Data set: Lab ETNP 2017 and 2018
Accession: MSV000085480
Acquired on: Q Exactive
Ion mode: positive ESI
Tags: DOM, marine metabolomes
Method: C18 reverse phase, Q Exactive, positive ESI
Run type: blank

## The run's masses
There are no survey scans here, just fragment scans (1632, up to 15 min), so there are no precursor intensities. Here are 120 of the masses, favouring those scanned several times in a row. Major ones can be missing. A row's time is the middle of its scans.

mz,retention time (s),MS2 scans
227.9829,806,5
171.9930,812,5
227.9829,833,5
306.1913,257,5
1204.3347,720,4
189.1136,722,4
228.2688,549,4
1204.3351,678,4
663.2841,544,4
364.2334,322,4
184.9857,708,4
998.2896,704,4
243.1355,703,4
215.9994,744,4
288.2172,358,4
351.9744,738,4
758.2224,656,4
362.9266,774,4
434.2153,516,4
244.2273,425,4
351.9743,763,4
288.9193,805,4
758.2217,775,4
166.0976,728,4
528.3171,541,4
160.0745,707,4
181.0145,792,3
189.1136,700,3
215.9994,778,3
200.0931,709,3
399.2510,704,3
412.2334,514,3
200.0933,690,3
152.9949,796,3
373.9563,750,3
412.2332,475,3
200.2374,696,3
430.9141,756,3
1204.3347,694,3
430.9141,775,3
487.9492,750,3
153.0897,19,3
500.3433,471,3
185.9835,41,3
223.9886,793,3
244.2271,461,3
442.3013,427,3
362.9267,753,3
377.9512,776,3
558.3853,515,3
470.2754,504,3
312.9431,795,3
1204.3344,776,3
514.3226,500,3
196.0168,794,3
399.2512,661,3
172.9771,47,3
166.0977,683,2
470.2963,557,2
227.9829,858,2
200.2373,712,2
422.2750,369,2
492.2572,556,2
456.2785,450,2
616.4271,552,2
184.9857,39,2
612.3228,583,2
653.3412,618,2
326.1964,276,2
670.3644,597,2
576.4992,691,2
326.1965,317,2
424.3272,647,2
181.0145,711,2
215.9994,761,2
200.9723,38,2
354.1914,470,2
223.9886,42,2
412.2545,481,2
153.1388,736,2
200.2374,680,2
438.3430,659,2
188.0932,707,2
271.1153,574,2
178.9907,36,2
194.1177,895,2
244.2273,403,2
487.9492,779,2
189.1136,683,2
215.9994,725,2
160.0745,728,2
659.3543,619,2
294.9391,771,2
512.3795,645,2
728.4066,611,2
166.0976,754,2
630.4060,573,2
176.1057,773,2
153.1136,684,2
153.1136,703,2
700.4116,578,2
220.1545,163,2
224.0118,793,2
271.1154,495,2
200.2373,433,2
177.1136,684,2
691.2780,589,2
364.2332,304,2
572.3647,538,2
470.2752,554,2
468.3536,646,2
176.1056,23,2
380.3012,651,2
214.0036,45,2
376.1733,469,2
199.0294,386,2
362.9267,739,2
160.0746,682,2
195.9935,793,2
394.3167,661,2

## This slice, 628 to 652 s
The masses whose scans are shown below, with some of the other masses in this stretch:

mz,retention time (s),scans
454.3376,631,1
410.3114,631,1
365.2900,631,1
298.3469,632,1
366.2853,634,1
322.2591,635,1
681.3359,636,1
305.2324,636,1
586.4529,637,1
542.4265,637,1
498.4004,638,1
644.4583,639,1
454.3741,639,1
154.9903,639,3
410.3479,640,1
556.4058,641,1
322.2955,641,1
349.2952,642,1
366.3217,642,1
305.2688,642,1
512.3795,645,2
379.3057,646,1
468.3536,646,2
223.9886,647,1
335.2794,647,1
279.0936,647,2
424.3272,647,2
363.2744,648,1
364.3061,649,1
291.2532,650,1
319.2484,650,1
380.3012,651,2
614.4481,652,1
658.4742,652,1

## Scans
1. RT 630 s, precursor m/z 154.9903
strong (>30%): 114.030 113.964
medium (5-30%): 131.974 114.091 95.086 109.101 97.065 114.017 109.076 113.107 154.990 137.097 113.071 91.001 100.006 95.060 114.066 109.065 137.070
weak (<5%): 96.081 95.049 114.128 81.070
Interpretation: No annotation.

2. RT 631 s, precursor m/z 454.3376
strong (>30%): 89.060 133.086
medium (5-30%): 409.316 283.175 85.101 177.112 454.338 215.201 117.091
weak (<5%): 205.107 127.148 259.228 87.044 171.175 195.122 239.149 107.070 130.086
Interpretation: Ion C22H48NO8+, likely [M+NH4]+ of C22H44O8; structure open. Estimated probability 0.95. Likely class: Carboxylic acids and derivatives.
Chance of each structure for C22H44O8 [M+NH4]+:
CCCCCCCCCOCCOCCOCCOCCOCCOCCOC=O (in silico) (0.14)
none of these (0.86)
Peak assignments:
85.101 = C6H13+
89.060 = C4H9O2+
117.091 = C6H13O2+
127.148 = C9H19+
133.086 = C6H13O3+
177.112 = C8H17O4+
205.107 = C9H17O5+
215.201 = C13H27O2+
259.228 = C15H31O3+ loss of C7H17NO5
283.175 = C12H27O7+ loss of C10H21NO
409.316 = C21H45O7+ loss of CH3NO
454.338 = precursor

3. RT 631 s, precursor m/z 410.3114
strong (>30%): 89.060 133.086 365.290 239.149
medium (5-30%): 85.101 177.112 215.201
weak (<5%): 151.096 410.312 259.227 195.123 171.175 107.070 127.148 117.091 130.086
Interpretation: Ion C20H44NO7+, likely [M+NH4]+ of C20H40O7; structure open. Estimated probability 0.91. Likely class: Carboxylic acids and derivatives.
Chance of each structure for C20H40O7 [M+NH4]+:
CCCCCCCCCOCCOCCOCCOCCOCCOC=O (in silico) (0.14)
none of these (0.86)
Peak assignments:
85.101 = C6H13+
89.060 = C4H9O2+
133.086 = C6H13O3+
151.096 = C6H15O4+
177.112 = C8H17O4+
215.201 = C13H27O2+ loss of C7H17NO5
239.149 = C10H23O6+ loss of C10H21NO
259.227 = C15H31O3+ loss of C5H13NO4
365.290 = C19H41O6+ loss of CH3NO
410.312 = precursor

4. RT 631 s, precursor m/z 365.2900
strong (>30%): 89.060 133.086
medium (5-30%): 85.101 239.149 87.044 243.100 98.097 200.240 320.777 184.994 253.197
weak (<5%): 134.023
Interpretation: Ion C19H41O6+, likely [M+H]+ of C19H40O6; structure open. Estimated probability 0.96. Likely class: Organooxygen compounds.
Chance of each structure for C19H40O6 [M+H]+:
3,6,9,12,15-Pentaoxatetracosan-1-ol, CCCCCCCCCOCCOCCOCCOCCOCCO (0.44)
CCCCCC(C)CCOCCOCCOCCOCCOCCO (0.06)
CCCCCCC(C)COCCOCCOCCOCCOCCO (0.04)
CC(C)CCCCCCOCCOCCOCCOCCOCCO (0.04)
CCC(C)CCCCCOCCOCCOCCOCCOCCO (0.03)
none of these (0.39)
Peak assignments:
85.101 = C6H13+
87.044 = C4H7O2+
89.060 = C4H9O2+
133.086 = C6H13O3+
239.149 = C10H23O6+ loss of C9H18

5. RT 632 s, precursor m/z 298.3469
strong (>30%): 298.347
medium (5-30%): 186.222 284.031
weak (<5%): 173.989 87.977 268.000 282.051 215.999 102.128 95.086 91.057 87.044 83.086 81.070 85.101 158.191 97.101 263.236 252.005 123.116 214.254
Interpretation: Ion formula C20H44N+; adduct and structure open.

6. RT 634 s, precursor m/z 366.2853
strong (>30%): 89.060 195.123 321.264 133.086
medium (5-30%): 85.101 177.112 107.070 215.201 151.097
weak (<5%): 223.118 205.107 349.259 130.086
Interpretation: Ion C18H40NO6+, likely [M+NH4]+ of C18H36O6; structure open. Estimated probability 0.97. Likely class: Carboxylic acids and derivatives.
Peak assignments:
85.101 = C6H13+
89.060 = C4H9O2+
107.070 = C4H11O3+
133.086 = C6H13O3+
151.097 = C6H15O4+
177.112 = C8H17O4+ loss of C10H23NO2
195.123 = C8H19O5+ loss of C10H21NO
215.201 = C13H27O2+ loss of C5H13NO4
223.118 = C9H19O6+ loss of C9H21N
321.264 = C17H37O5+ loss of CH3NO

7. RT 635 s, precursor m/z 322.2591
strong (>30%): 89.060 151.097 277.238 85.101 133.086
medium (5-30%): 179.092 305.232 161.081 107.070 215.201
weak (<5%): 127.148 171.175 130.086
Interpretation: Ion C16H36NO5+, likely [M+NH4]+ of C16H32O5; structure open. Estimated probability 0.98. Likely class: Carboxylic acids and derivatives.
Chance of each structure for C16H32O5 [M+NH4]+:
CCCCCCCCCOCCOCCOCCOC=O (in silico) (0.16)
none of these (0.84)
Peak assignments:
85.101 = C6H13+
89.060 = C4H9O2+
107.070 = C4H11O3+
133.086 = C6H13O3+ loss of C10H23NO2
151.097 = C6H15O4+ loss of C10H21NO
161.081 = C7H13O4+
179.092 = C7H15O5+ loss of C9H21N
215.201 = C13H27O2+ loss of C3H9NO3
277.238 = C15H33O4+ loss of CH3NO
305.232 = C16H33O5+ loss of NH3

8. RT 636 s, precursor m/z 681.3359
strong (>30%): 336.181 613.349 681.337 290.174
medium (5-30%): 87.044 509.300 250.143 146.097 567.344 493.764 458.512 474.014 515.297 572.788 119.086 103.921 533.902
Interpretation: Unknown.

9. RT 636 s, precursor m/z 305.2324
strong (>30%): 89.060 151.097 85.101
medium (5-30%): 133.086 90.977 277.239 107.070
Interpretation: Comes out with scan 7, and the two masses fit one molecule, C16H32O5, as [M+NH4]+ there and [M+H]+ here. The ion is then C16H33O5+.
Peak assignments:
85.101 = C6H13+
89.060 = C4H9O2+
107.070 = C4H11O3+ loss of C12H22O2
133.086 = C6H13O3+ loss of C10H20O2
151.097 = C6H15O4+ loss of C10H18O

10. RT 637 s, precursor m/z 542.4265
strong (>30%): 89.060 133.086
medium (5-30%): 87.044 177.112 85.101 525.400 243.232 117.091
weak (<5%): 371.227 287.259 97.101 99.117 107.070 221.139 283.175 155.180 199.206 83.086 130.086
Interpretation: Level 3: related to the [M+NH4]+ ion of Polidocanol, CCCCCCCCCCCCOCCOCCOCCOCCOCCOCCOCCOCCOCCO, with -C3H6O (-58.0419 Da). 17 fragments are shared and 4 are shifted. Ion C27H60NO9+, neutral C27H56O9. The formula is firmer than the structure.
Peak assignments:
83.086 = C6H11+
85.101 = C6H13+
87.044 = C4H7O2+
89.060 = C4H9O2+
97.101 = C7H13+
99.117 = C7H15+
107.070 = C4H11O3+
117.091 = C6H13O2+
133.086 = C6H13O3+
155.180 = C11H23+
177.112 = C8H17O4+
199.206 = C13H27O+
221.139 = C10H21O5+
243.232 = C15H31O2+
283.175 = C12H27O7+
371.227 = C16H35O9+ loss of C11H25N
525.400 = C27H57O9+ loss of NH3

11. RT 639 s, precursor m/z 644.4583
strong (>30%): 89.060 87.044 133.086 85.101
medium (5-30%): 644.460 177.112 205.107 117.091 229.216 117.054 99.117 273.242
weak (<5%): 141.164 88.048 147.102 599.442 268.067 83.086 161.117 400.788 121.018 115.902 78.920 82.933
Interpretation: Ion C31H66NO12+, likely [M+NH4]+ of C31H62O12; structure open. Estimated probability 0.93.
Chance of each structure for C31H62O12 [M+NH4]+:
CCCCCCCCCCOCCOCCOCCOCCOCCOCCOCCOCCOCCOCCC(=O)O (0.25)
CCCCCCCCCCOCCOCCOCCOCCOCCOCCOCCOCCOCCOCCOC=O (in silico) (0.04)
none of these (0.71)
Peak assignments:
85.101 = C6H13+
87.044 = C4H7O2+
89.060 = C4H9O2+
99.117 = C7H15+
117.054 = C5H9O3+
117.091 = C6H13O2+
133.086 = C6H13O3+
141.164 = C10H21+
177.112 = C8H17O4+
205.107 = C9H17O5+
229.216 = C14H29O2+
273.242 = C16H33O3+
644.460 = precursor

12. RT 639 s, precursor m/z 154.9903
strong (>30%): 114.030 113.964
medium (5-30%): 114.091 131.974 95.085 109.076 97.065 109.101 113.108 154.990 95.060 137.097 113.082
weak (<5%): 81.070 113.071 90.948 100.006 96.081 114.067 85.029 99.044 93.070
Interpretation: No confident match or formula.

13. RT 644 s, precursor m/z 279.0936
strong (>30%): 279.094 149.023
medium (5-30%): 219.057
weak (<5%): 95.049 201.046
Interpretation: Best ion formula, uncertain: C8H15N4O7+.

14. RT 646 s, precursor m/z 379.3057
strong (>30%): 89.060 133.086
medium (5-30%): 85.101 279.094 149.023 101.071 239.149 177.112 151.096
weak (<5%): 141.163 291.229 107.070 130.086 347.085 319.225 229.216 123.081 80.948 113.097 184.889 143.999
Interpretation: Ion formula C20H43O6+; adduct and structure open. Estimated probability 1.00. Likely class: Organooxygen compounds.
Peak assignments:
85.101 = C6H13+
89.060 = C4H9O2+
133.086 = C6H13O3+
151.096 = C6H15O4+
177.112 = C8H17O4+
239.149 = C10H23O6+ loss of C10H20

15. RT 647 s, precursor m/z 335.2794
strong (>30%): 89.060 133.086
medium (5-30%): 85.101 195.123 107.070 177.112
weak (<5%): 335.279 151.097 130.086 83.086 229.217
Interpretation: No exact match. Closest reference: Tetraethyleneglycol monobutyl ether, CCCCOCCOCCOCCOCCO ([M+H]+ 251.1853), shifted by +84.0939 (+C6H12). 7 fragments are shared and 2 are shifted. Ion C18H39O5+, neutral C18H38O5. Treat the relationship as a lead only.
Peak assignments:
83.086 = C6H11+
107.070 = C4H11O3+
151.097 = C6H15O4+ loss of C12H24O
195.123 = C8H19O5+ loss of C10H20
229.217 = C14H29O2+ loss of C4H10O3
335.279 = precursor

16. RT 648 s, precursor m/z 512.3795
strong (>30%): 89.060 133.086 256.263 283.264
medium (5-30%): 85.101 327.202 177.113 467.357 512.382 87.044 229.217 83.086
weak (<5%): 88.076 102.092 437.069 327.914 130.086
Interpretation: Best ion formula, uncertain: C25H54NO9+. Estimated probability 0.89. Likely class: Carboxylic acids and derivatives.
Peak assignments:
83.086 = C6H11+
85.101 = C6H13+
87.044 = C4H7O2+
89.060 = C4H9O2+
133.086 = C6H13O3+
177.113 = C8H17O4+
229.217 = C14H29O2+
256.263 = C16H34NO+
327.202 = C14H31O8+ loss of C11H23NO
467.357 = C24H51O8+ loss of CH3NO
512.382 = precursor

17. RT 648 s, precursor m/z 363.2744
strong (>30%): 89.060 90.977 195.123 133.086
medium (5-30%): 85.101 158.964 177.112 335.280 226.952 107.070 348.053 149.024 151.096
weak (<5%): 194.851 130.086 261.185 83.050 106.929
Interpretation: Ion C19H39O6+, likely [M+H]+ of C19H38O6; structure open. Estimated probability 0.86.
Peak assignments:
85.101 = C6H13+
89.060 = C4H9O2+
107.070 = C4H11O3+
133.086 = C6H13O3+
151.096 = C6H15O4+
177.112 = C8H17O4+ loss of C11H22O2
195.123 = C8H19O5+ loss of C11H20O
261.185 = C17H25O2+
335.280 = C18H39O5+ loss of CO

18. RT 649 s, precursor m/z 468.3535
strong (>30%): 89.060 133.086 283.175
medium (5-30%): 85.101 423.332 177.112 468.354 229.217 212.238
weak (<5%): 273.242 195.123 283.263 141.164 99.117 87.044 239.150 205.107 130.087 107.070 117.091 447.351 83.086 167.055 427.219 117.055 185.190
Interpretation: Ion C23H50NO8+, likely [M+NH4]+ of C23H46O8; structure open. Estimated probability 0.81.
Chance of each structure for C23H46O8 [M+NH4]+:
CCCCCCCCCCOCCOCCOCCOCCOCCOCC(=O)OC (0.16)
none of these (0.84)
Peak assignments:
85.101 = C6H13+
89.060 = C4H9O2+
133.086 = C6H13O3+
177.112 = C8H17O4+
195.123 = C8H19O5+
212.238 = C14H30N+
229.217 = C14H29O2+
273.242 = C16H33O3+ loss of C7H17NO5
283.175 = C12H27O7+ loss of C11H23NO
423.332 = C22H47O7+ loss of CH3NO
468.354 = precursor

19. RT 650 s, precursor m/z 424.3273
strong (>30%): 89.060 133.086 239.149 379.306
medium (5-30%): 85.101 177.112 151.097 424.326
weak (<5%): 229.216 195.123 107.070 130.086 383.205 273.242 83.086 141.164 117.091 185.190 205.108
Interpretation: Best ion formula, uncertain: C21H46NO7+. Estimated probability 0.58.
Chance of each structure for C21H42O7 [M+NH4]+:
CCCCCCCCCCOCCOCCOCCOCCOCCOC=O (in silico) (0.13)
none of these (0.87)
Peak assignments:
85.101 = C6H13+
89.060 = C4H9O2+
133.086 = C6H13O3+
151.097 = C6H15O4+
177.112 = C8H17O4+
195.123 = C8H19O5+
229.216 = C14H29O2+ loss of C7H17NO5
239.149 = C10H23O6+ loss of C11H23NO
379.306 = C20H43O6+ loss of CH3NO
424.326 = precursor

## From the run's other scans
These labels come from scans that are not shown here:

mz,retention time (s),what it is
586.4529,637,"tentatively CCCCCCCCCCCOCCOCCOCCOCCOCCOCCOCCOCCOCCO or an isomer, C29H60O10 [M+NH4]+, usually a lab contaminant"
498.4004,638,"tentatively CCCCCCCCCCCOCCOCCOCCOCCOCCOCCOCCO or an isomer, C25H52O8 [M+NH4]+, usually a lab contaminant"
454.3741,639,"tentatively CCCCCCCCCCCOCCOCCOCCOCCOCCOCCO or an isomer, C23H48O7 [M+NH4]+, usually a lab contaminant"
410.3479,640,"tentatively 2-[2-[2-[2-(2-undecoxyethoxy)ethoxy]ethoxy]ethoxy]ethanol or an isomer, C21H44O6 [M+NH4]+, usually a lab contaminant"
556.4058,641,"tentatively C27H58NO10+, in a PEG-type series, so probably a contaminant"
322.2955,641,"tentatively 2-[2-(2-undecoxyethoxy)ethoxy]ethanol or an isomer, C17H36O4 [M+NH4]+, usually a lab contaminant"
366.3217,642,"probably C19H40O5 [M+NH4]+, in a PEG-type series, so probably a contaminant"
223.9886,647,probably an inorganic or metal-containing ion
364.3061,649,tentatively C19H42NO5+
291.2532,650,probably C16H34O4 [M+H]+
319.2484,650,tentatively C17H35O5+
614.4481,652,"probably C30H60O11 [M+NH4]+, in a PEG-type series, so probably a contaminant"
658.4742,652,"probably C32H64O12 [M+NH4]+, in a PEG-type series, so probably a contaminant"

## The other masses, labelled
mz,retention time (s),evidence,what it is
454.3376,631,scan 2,"probably C22H44O8 [M+NH4]+, in a PEG-type series, so probably a contaminant"
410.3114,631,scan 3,"probably C20H40O7 [M+NH4]+, in a PEG-type series, so probably a contaminant"
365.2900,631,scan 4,probably C19H40O6 [M+H]+
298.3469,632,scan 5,probably C20H44N+
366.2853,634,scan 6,"probably C18H36O6 [M+NH4]+, in a PEG-type series, so probably a contaminant"
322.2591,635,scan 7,"probably C16H32O5 [M+NH4]+, in a PEG-type series, so probably a contaminant"
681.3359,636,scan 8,unlabelled
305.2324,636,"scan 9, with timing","probably [M+H]+ of the molecule that gives 322.2591 (C16H32O5), in a PEG-type series, so probably a contaminant"
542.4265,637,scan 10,"probably C27H56O9 [M+NH4]+, in a PEG-type series, so probably a contaminant"
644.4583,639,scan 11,probably C31H62O12 [M+NH4]+
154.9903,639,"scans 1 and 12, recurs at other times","unlabelled (perhaps background, or a peak's tail)"
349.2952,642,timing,"probably [M+H]+ of the molecule that gives 366.3217 (C19H40O5), in a PEG-type series, so probably a contaminant"
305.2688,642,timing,"probably [M+H]+ of the molecule that gives 322.2955 (tentatively 2-[2-(2-undecoxyethoxy)ethoxy]ethanol or an isomer), usually a lab contaminant"
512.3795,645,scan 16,"tentatively C25H54NO9+, in a PEG-type series, so probably a contaminant"
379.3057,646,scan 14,C20H43O6+
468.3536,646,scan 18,"probably C23H46O8 [M+NH4]+, in a PEG-type series, so probably a contaminant"
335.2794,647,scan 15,probably C18H38O5 [M+H]+
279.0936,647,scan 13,tentatively C8H15N4O7+
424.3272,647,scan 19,"tentatively C21H46NO7+, in a PEG-type series, so probably a contaminant"
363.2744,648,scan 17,probably C19H38O6 [M+H]+
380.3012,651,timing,probably [M+NH4]+ of the molecule that gives 363.2744 (C19H38O6)

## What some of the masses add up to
- At 635 s, 2 masses probably come from one molecule, C16H32O5, in a PEG-type series, so probably a contaminant: 322.2591 [M+NH4]+ and 305.2324 [M+H]+.
- At 641 s, 2 masses probably come from one molecule, tentatively 2-[2-(2-undecoxyethoxy)ethoxy]ethanol or an isomer (C17H36O4), usually a lab contaminant: 322.2955 [M+NH4]+ and 305.2688 [M+H]+.
- At 642 s, 2 masses probably come from one molecule, C19H40O5, in a PEG-type series, so probably a contaminant: 366.3217 [M+NH4]+ and 349.2952 [M+H]+.
- At 648 s, 2 masses probably come from one molecule, C19H38O6: 363.2744 [M+H]+ and 380.3012 [M+NH4]+.